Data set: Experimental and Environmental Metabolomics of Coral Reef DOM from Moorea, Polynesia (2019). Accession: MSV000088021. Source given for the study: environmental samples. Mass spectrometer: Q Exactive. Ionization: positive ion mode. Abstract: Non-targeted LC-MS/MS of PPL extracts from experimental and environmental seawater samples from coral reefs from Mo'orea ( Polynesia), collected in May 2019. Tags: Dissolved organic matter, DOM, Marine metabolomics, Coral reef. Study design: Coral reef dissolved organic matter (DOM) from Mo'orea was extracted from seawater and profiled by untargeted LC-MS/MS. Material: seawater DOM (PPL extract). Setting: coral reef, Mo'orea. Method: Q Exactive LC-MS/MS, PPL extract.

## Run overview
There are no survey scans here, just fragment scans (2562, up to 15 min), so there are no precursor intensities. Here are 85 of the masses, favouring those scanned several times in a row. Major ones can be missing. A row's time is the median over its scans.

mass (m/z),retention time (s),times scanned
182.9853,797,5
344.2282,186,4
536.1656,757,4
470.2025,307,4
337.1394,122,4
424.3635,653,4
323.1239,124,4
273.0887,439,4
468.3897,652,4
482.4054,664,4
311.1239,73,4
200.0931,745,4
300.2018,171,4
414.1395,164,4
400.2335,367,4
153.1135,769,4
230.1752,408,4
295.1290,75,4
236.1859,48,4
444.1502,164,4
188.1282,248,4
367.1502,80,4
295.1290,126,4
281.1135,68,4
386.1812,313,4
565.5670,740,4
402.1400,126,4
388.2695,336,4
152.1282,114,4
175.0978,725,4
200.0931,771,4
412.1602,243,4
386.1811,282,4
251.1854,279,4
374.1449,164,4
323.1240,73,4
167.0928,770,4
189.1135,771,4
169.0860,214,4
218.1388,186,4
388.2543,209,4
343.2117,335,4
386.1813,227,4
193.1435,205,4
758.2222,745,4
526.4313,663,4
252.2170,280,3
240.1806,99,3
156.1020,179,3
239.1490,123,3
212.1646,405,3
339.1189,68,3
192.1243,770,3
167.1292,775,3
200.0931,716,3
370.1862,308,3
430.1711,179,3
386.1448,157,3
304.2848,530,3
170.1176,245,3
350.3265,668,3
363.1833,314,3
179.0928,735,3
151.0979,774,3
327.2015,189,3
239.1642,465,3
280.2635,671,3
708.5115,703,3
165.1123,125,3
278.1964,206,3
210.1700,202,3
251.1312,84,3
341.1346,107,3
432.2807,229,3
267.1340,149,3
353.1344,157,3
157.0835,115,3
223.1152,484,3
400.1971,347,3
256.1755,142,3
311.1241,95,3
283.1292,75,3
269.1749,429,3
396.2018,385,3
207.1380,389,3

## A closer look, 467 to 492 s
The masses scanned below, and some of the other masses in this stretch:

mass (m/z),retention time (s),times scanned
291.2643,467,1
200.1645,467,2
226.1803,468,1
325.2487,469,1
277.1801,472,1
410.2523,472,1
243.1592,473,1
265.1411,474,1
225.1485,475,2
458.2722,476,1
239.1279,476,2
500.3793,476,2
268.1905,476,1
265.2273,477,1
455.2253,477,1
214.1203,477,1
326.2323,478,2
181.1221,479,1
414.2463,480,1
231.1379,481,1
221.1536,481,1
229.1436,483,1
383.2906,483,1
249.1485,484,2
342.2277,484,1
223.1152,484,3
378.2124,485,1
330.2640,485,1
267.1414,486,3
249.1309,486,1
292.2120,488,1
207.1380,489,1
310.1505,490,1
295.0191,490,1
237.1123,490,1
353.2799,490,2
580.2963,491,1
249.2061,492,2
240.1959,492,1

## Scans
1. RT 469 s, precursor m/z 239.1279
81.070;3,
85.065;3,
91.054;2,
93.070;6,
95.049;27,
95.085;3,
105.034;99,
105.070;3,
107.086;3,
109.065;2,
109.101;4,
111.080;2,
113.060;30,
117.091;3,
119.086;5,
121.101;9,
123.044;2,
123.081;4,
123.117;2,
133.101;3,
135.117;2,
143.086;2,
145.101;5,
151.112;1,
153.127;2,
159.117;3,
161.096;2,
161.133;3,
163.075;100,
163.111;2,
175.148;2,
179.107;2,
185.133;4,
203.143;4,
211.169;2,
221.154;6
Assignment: C13H19O4+; most likely C13H18O4 as [M+H]+. No structure assigned. Likely class: Benzene and substituted derivatives.
Annotated peaks:
  93.070 C7H9+
  95.049 C6H7O+
  105.034 C7H5O+
  113.060 C6H9O2+
  119.086 C9H11+
  121.101 C9H13+
  145.101 C11H13+
  163.075 C10H11O2+

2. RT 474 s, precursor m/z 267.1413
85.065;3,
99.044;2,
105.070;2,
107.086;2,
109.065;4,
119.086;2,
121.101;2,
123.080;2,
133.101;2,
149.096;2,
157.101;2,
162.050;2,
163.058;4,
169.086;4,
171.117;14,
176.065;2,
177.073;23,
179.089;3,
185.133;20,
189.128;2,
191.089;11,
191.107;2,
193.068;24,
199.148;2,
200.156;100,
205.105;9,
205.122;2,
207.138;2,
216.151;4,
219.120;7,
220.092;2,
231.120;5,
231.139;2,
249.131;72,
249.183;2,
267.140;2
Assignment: Composition C15H23O2S+; not identified further.
Annotated peaks:
  163.058 C10H11S+
  171.117 C13H15+
  177.073 C11H13S+
  185.133 C14H17+
  191.089 C12H15S+
  193.068 C11H13OS+
  200.156 C15H20+•
  205.105 C13H17S+
  219.120 C14H19S+
  231.120 C15H19S+
  249.131 C15H21OS+
  267.140 C15H23O2S+ (precursor)

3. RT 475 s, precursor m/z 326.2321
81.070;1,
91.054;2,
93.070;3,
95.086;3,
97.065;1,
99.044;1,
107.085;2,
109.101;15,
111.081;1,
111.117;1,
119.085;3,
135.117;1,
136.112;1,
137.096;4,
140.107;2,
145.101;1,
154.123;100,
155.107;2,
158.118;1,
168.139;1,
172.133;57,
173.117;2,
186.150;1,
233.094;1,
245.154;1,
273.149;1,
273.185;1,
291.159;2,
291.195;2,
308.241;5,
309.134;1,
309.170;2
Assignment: Composition C18H32NO4+; not identified further.
Annotated peaks:
  109.101 C8H13+
  154.123 C9H16NO+
  172.133 C9H18NO2+

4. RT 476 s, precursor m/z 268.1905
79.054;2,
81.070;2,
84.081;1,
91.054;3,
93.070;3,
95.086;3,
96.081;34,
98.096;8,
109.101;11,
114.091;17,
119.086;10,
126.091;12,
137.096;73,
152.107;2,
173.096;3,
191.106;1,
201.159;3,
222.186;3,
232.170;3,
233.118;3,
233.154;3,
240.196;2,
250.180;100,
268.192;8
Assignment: Composition C15H26NO3+; not identified further.
Annotated peaks:
  96.081 C6H10N+
  98.096 C6H12N+
  109.101 C8H13+
  114.091 C6H12NO+
  119.086 C9H11+
  126.091 C7H12NO+
  137.096 C9H13O+
  250.180 C15H24NO2+
  268.192 C15H26NO3+ (precursor)
Ranked candidates for C15H25NO3 [M+H]+:
  0.25 2-[1-[(2-oxoazepan-1-yl)methyl]cyclohexyl]acetic acid, O=C(O)CC1(CN2CCCCCC2=O)CCCCC1
  0.75 none of these

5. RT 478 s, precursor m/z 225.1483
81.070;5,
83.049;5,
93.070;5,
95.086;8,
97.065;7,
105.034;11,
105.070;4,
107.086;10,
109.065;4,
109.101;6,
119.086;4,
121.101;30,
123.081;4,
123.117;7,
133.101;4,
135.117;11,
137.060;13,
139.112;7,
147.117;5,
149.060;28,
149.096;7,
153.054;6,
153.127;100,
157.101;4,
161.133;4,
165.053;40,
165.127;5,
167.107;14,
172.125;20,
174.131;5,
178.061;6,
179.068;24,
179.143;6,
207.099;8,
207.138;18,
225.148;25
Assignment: Composition C13H21O3+; not identified further.
Annotated peaks:
  81.070 C6H9+
  83.049 C5H7O+
  93.070 C7H9+
  95.086 C7H11+
  97.065 C6H9O+
  105.034 C7H5O+
  107.086 C8H11+
  109.065 C7H9O+
  109.101 C8H13+
  119.086 C9H11+
  121.101 C9H13+
  123.081 C8H11O+
  123.117 C9H15+
  133.101 C10H13+
  135.117 C10H15+
  137.060 C8H9O2+
  139.112 C9H15O+
  147.117 C11H15+
  149.096 C10H13O+
  153.127 C10H17O+
  157.101 C12H13+
  161.133 C12H17+
  165.127 C11H17O+
  167.107 C10H15O2+
  172.125 C13H16+•
  179.143 C12H19O+
  207.138 C13H19O2+
  225.148 C13H21O3+ (precursor)

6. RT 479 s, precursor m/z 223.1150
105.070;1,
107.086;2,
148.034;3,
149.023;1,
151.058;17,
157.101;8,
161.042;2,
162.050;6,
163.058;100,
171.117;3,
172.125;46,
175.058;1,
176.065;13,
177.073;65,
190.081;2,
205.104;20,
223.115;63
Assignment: Composition C13H19OS+; not identified further. Likely class: Thiophenols.
Annotated peaks:
  151.058 C9H11S+
  157.101 C12H13+
  163.058 C10H11S+
  172.125 C13H16+•
  176.065 C11H12S+•
  177.073 C11H13S+
  205.104 C13H17S+
  223.115 C13H19OS+ (precursor)

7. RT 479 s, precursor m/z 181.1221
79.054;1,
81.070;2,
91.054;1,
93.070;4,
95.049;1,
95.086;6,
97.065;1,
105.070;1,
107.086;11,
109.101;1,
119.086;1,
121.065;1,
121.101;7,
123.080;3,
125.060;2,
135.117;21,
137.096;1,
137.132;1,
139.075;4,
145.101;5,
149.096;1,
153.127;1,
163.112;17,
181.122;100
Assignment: Putatively Dihydroactinidiolide (C11H16O2, [M+H]+): CC1(C)CCCC2(C)OC(=O)C=C12. (Organoheterocyclic compounds > Benzofurans).
Annotated peaks:
  79.054 C6H7+
  81.070 C6H9+
  91.054 C7H7+
  93.070 C7H9+
  95.086 C7H11+
  97.065 C6H9O+
  105.070 C8H9+
  107.086 C8H11+
  109.101 C8H13+
  119.086 C9H11+
  121.065 C8H9O+
  121.101 C9H13+
  123.080 C8H11O+
  125.060 C7H9O2+
  135.117 C10H15+
  137.132 C10H17+
  139.075 C8H11O2+
  145.101 C11H13+
  153.127 C10H17O+
  163.112 C11H15O+
  181.122 C11H17O2+ (precursor)

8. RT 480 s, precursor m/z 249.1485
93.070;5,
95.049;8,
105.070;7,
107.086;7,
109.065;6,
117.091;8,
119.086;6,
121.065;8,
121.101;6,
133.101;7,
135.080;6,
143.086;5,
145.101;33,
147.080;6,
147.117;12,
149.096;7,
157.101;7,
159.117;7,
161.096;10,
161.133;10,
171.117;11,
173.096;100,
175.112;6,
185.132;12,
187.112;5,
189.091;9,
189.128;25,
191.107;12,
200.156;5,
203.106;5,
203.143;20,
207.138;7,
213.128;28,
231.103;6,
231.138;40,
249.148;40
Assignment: C15H21O3+; most likely C15H20O3 as [M+H]+. No structure assigned.
Annotated peaks:
  93.070 C7H9+
  95.049 C6H7O+
  105.070 C8H9+
  107.086 C8H11+
  109.065 C7H9O+
  117.091 C6H13O2+
  119.086 C9H11+
  121.065 C8H9O+
  121.101 C9H13+
  133.101 C10H13+
  135.080 C9H11O+
  143.086 C11H11+
  145.101 C11H13+
  147.080 C10H11O+
  147.117 C11H15+
  149.096 C10H13O+
  157.101 C12H13+
  159.117 C12H15+
  161.096 C11H13O+
  161.133 C12H17+
  171.117 C13H15+
  173.096 C12H13O+
  175.112 C12H15O+
  185.132 C14H17+
  187.112 C13H15O+
  189.091 C12H13O2+
  189.128 C13H17O+
  191.107 C12H15O2+
  203.106 C13H15O2+
  203.143 C14H19O+
  207.138 C13H19O2+
  213.128 C15H17O+
  231.138 C15H19O2+
  249.148 C15H21O3+ (precursor)

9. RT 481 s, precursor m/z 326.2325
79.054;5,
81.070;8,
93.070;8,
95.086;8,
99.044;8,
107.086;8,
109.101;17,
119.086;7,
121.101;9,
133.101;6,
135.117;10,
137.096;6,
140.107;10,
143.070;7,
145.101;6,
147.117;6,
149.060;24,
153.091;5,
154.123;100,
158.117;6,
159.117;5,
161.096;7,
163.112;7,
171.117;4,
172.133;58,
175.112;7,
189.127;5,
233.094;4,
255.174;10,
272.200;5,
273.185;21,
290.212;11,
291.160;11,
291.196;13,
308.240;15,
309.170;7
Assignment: Composition C18H32NO4+; not identified further.
Annotated peaks:
  79.054 C6H7+
  81.070 C6H9+
  93.070 C7H9+
  95.086 C7H11+
  99.044 C5H7O2+
  107.086 C8H11+
  109.101 C8H13+
  119.086 C9H11+
  121.101 C9H13+
  133.101 C10H13+
  135.117 C10H15+
  137.096 C9H13O+
  140.107 C8H14NO+
  143.070 C7H11O3+
  145.101 C11H13+
  147.117 C11H15+
  149.060 C9H9O2+
  153.091 C9H13O2+
  154.123 C9H16NO+
  158.117 C8H16NO2+
  159.117 C12H15+
  161.096 C11H13O+
  163.112 C11H15O+
  171.117 C13H15+
  172.133 C9H18NO2+
  175.112 C12H15O+
  255.174 C18H23O+
  272.200 C18H26NO+
  273.185 C18H25O2+
  290.212 C18H28NO2+
  291.196 C18H27O3+

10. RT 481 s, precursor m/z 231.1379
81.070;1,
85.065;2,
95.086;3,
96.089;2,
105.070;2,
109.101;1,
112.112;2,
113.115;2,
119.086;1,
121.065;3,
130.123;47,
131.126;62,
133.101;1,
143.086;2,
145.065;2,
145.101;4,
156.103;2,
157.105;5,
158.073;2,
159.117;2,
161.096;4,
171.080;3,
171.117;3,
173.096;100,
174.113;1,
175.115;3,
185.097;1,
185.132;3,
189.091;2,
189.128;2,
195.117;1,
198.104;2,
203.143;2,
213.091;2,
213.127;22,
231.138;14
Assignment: Composition C15H19O2+; not identified further.
Annotated peaks:
  173.096 C12H13O+
  213.127 C15H17O+
  231.138 C15H19O2+ (precursor)

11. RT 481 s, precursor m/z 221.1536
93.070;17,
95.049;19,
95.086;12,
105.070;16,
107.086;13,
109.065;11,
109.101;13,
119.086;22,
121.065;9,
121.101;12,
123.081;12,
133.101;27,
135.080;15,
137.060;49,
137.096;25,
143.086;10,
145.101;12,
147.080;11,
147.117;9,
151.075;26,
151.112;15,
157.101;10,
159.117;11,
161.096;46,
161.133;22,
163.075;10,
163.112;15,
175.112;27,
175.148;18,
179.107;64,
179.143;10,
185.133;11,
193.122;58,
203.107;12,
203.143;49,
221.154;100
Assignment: Composition C14H21O2+; not identified further.
Annotated peaks:
  93.070 C7H9+
  95.049 C6H7O+
  95.086 C7H11+
  105.070 C8H9+
  107.086 C8H11+
  109.065 C7H9O+
  109.101 C8H13+
  119.086 C9H11+
  121.065 C8H9O+
  121.101 C9H13+
  123.081 C8H11O+
  133.101 C10H13+
  135.080 C9H11O+
  137.060 C8H9O2+
  137.096 C9H13O+
  143.086 C11H11+
  145.101 C11H13+
  147.080 C10H11O+
  147.117 C11H15+
  151.075 C9H11O2+
  151.112 C10H15O+
  157.101 C12H13+
  159.117 C12H15+
  161.096 C11H13O+
  161.133 C12H17+
  163.075 C10H11O2+
  163.112 C11H15O+
  175.112 C12H15O+
  175.148 C13H19+
  179.107 C11H15O2+
  179.143 C12H19O+
  185.133 C14H17+
  193.122 C12H17O2+
  203.143 C14H19O+
  221.154 C14H21O2+ (precursor)

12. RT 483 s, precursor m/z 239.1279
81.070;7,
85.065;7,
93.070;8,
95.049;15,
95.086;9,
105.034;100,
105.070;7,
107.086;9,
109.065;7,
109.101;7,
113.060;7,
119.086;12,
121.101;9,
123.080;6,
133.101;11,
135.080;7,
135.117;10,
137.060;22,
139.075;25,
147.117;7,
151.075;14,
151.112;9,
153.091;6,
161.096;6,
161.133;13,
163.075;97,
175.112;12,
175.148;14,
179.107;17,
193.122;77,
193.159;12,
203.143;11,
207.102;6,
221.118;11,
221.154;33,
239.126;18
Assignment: C13H19O4+; most likely C13H18O4 as [M+H]+. No structure assigned.
Annotated peaks:
  81.070 C6H9+
  85.065 C5H9O+
  93.070 C7H9+
  95.049 C6H7O+
  95.086 C7H11+
  105.034 C7H5O+
  105.070 C8H9+
  107.086 C8H11+
  109.065 C7H9O+
  109.101 C8H13+
  113.060 C6H9O2+
  119.086 C9H11+
  121.101 C9H13+
  123.080 C8H11O+
  133.101 C10H13+
  135.080 C9H11O+
  135.117 C10H15+
  137.060 C8H9O2+
  139.075 C8H11O2+
  147.117 C11H15+
  151.075 C9H11O2+
  151.112 C10H15O+
  153.091 C9H13O2+
  161.096 C11H13O+
  161.133 C12H17+
  163.075 C10H11O2+
  175.112 C12H15O+
  179.107 C11H15O2+
  193.122 C12H17O2+
  207.102 C12H15O3+
  221.118 C13H17O3+
  239.126 C13H19O4+ (precursor)

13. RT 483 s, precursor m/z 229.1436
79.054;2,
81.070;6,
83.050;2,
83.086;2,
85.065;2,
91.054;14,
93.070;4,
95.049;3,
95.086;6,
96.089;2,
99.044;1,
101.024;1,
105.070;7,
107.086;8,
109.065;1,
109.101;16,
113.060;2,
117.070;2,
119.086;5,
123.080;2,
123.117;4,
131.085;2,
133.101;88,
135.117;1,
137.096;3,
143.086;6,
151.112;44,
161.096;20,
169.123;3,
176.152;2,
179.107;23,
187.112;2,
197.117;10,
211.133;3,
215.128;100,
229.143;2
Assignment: C12H21O4+; most likely C12H20O4 as [M+H]+. No structure assigned.
Annotated peaks:
  81.070 C6H9+
  91.054 C7H7+
  93.070 C7H9+
  95.086 C7H11+
  105.070 C8H9+
  107.086 C8H11+
  109.101 C8H13+
  119.086 C9H11+
  123.117 C9H15+
  133.101 C10H13+
  143.086 C11H11+
  151.112 C10H15O+
  161.096 C11H13O+
  179.107 C11H15O2+
  197.117 C11H17O3+
  215.128 C11H19O4+
  229.143 C12H21O4+ (precursor)

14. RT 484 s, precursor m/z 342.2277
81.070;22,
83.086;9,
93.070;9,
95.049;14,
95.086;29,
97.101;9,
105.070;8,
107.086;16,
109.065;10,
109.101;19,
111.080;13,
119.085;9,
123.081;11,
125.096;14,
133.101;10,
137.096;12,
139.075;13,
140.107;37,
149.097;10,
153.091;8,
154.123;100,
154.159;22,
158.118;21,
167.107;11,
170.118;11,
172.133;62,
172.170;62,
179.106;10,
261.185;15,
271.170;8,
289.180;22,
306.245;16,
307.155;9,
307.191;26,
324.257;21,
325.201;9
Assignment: Composition C18H32NO5+; not identified further.
Annotated peaks:
  81.070 C6H9+
  83.086 C6H11+
  93.070 C7H9+
  95.049 C6H7O+
  95.086 C7H11+
  97.101 C7H13+
  105.070 C8H9+
  107.086 C8H11+
  109.065 C7H9O+
  109.101 C8H13+
  111.080 C7H11O+
  119.085 C9H11+
  123.081 C8H11O+
  125.096 C8H13O+
  133.101 C10H13+
  137.096 C9H13O+
  139.075 C8H11O2+
  140.107 C8H14NO+
  149.097 C10H13O+
  153.091 C9H13O2+
  154.123 C9H16NO+
  154.159 C10H20N+
  158.118 C8H16NO2+
  167.107 C10H15O2+
  170.118 C9H16NO2+
  172.133 C9H18NO2+
  172.170 C10H22NO+
  179.106 C11H15O2+
  261.185 C17H25O2+
  271.170 C18H23O2+
  289.180 C18H25O3+
  307.191 C18H27O4+
  325.201 C18H29O5+

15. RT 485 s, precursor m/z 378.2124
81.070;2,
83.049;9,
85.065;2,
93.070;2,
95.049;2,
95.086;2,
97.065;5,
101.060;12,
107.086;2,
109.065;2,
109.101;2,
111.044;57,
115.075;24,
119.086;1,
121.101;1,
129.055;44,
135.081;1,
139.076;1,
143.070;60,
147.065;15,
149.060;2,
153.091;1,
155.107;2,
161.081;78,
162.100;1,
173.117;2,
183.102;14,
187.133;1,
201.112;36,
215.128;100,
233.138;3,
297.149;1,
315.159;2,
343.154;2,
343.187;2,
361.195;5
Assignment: C17H32NO8+; most likely C17H28O8 as [M+NH4]+. No structure assigned. Likely class: Carboxylic acids and derivatives.
Annotated peaks:
  83.049 C5H7O+
  97.065 C6H9O+
  101.060 C5H9O2+
  111.044 C6H7O2+
  115.075 C6H11O2+
  129.055 C6H9O3+
  143.070 C7H11O3+
  147.065 C6H11O4+
  161.081 C7H13O4+
  183.102 C10H15O3+
  201.112 C10H17O4+
  215.128 C11H19O4+
Ranked candidates for C17H28O8 [M+NH4]+:
  0.07 COC(=O)CCCCC(=O)OCCCCOC(=O)CCCCC(=O)O (in silico)
  0.04 O=C(O)CCCCCC(=O)OCCCCOC(=O)CCCCC(=O)O (in silico)
  0.89 none of these

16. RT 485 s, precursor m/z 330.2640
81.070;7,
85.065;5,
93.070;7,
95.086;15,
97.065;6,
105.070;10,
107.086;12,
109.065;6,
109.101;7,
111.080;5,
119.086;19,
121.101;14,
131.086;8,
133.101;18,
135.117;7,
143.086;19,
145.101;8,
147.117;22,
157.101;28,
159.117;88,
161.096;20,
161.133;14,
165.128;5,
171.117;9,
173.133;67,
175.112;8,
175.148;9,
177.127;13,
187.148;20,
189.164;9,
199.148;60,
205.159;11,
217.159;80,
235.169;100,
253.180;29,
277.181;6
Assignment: C18H36NO4+; most likely C18H32O4 as [M+NH4]+. No structure assigned.
Annotated peaks:
  81.070 C6H9+
  85.065 C5H9O+
  93.070 C7H9+
  95.086 C7H11+
  97.065 C6H9O+
  105.070 C8H9+
  107.086 C8H11+
  109.065 C7H9O+
  109.101 C8H13+
  111.080 C7H11O+
  119.086 C9H11+
  121.101 C9H13+
  131.086 C10H11+
  133.101 C10H13+
  135.117 C10H15+
  143.086 C11H11+
  145.101 C11H13+
  147.117 C11H15+
  157.101 C12H13+
  159.117 C12H15+
  161.096 C11H13O+
  161.133 C12H17+
  165.128 C11H17O+
  171.117 C13H15+
  173.133 C13H17+
  175.112 C12H15O+
  175.148 C13H19+
  177.127 C12H17O+
  199.148 C15H19+
  217.159 C15H21O+
  235.169 C15H23O2+
  253.180 C15H25O3+

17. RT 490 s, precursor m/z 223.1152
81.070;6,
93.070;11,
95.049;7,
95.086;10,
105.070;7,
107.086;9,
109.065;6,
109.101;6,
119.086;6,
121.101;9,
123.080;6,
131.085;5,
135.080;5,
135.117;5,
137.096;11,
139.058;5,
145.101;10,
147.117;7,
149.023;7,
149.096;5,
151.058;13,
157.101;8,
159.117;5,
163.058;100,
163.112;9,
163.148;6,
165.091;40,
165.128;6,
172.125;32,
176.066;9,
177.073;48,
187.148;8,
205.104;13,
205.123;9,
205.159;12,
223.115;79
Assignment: Composition C13H19OS+; not identified further.
Annotated peaks:
  81.070 C6H9+
  93.070 C7H9+
  95.049 C6H7O+
  95.086 C7H11+
  105.070 C8H9+
  107.086 C8H11+
  109.065 C7H9O+
  109.101 C8H13+
  119.086 C9H11+
  121.101 C9H13+
  123.080 C8H11O+
  131.085 C10H11+
  135.080 C9H11O+
  135.117 C10H15+
  137.096 C9H13O+
  139.058 C8H11S+
  145.101 C11H13+
  147.117 C11H15+
  149.096 C10H13O+
  151.058 C9H11S+
  157.101 C12H13+
  159.117 C12H15+
  163.058 C10H11S+
  163.112 C11H15O+
  163.148 C12H19+
  165.128 C11H17O+
  172.125 C13H16+•
  177.073 C11H13S+
  205.104 C13H17S+
  223.115 C13H19OS+ (precursor)

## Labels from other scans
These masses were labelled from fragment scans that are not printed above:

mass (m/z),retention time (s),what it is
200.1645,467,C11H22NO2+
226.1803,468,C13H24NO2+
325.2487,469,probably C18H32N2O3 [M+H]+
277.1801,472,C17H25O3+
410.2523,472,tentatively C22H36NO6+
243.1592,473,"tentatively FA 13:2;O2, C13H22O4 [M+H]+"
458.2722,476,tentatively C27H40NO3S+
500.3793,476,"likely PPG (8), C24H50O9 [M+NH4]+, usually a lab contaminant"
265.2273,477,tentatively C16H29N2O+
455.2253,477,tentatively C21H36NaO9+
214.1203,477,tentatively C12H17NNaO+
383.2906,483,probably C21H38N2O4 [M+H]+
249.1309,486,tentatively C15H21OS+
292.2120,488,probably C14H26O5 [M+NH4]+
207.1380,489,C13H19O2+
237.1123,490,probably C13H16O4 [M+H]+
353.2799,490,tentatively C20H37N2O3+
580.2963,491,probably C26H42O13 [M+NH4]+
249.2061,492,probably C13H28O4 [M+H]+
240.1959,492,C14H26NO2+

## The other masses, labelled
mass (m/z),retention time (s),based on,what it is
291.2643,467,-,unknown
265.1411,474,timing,probably [M+Na]+ of the molecule that gives 243.1592 (tentatively FA 13:2;O2)
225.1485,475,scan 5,C13H21O3+
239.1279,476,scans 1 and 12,probably C13H18O4 [M+H]+
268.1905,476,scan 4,C15H26NO3+
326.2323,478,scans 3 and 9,C18H32NO4+
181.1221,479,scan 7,"putatively Dihydroactinidiolide, C11H16O2 [M+H]+"
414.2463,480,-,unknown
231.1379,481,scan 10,C15H19O2+
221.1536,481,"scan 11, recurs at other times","C14H21O2+ (perhaps background, or a peak's tail)"
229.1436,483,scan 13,probably C12H20O4 [M+H]+
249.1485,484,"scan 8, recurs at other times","probably C15H20O3 [M+H]+ (perhaps background, or a peak's tail)"
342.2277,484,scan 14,C18H32NO5+
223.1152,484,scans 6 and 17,C13H19OS+
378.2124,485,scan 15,probably C17H28O8 [M+NH4]+
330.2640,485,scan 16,probably C18H32O4 [M+NH4]+
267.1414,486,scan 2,C15H23O2S+
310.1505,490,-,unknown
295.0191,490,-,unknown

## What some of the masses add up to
- At 473 s, 2 masses probably come from one molecule, tentatively FA 13:2;O2 (C13H22O4): 243.1592 [M+H]+ and 265.1411 [M+Na]+.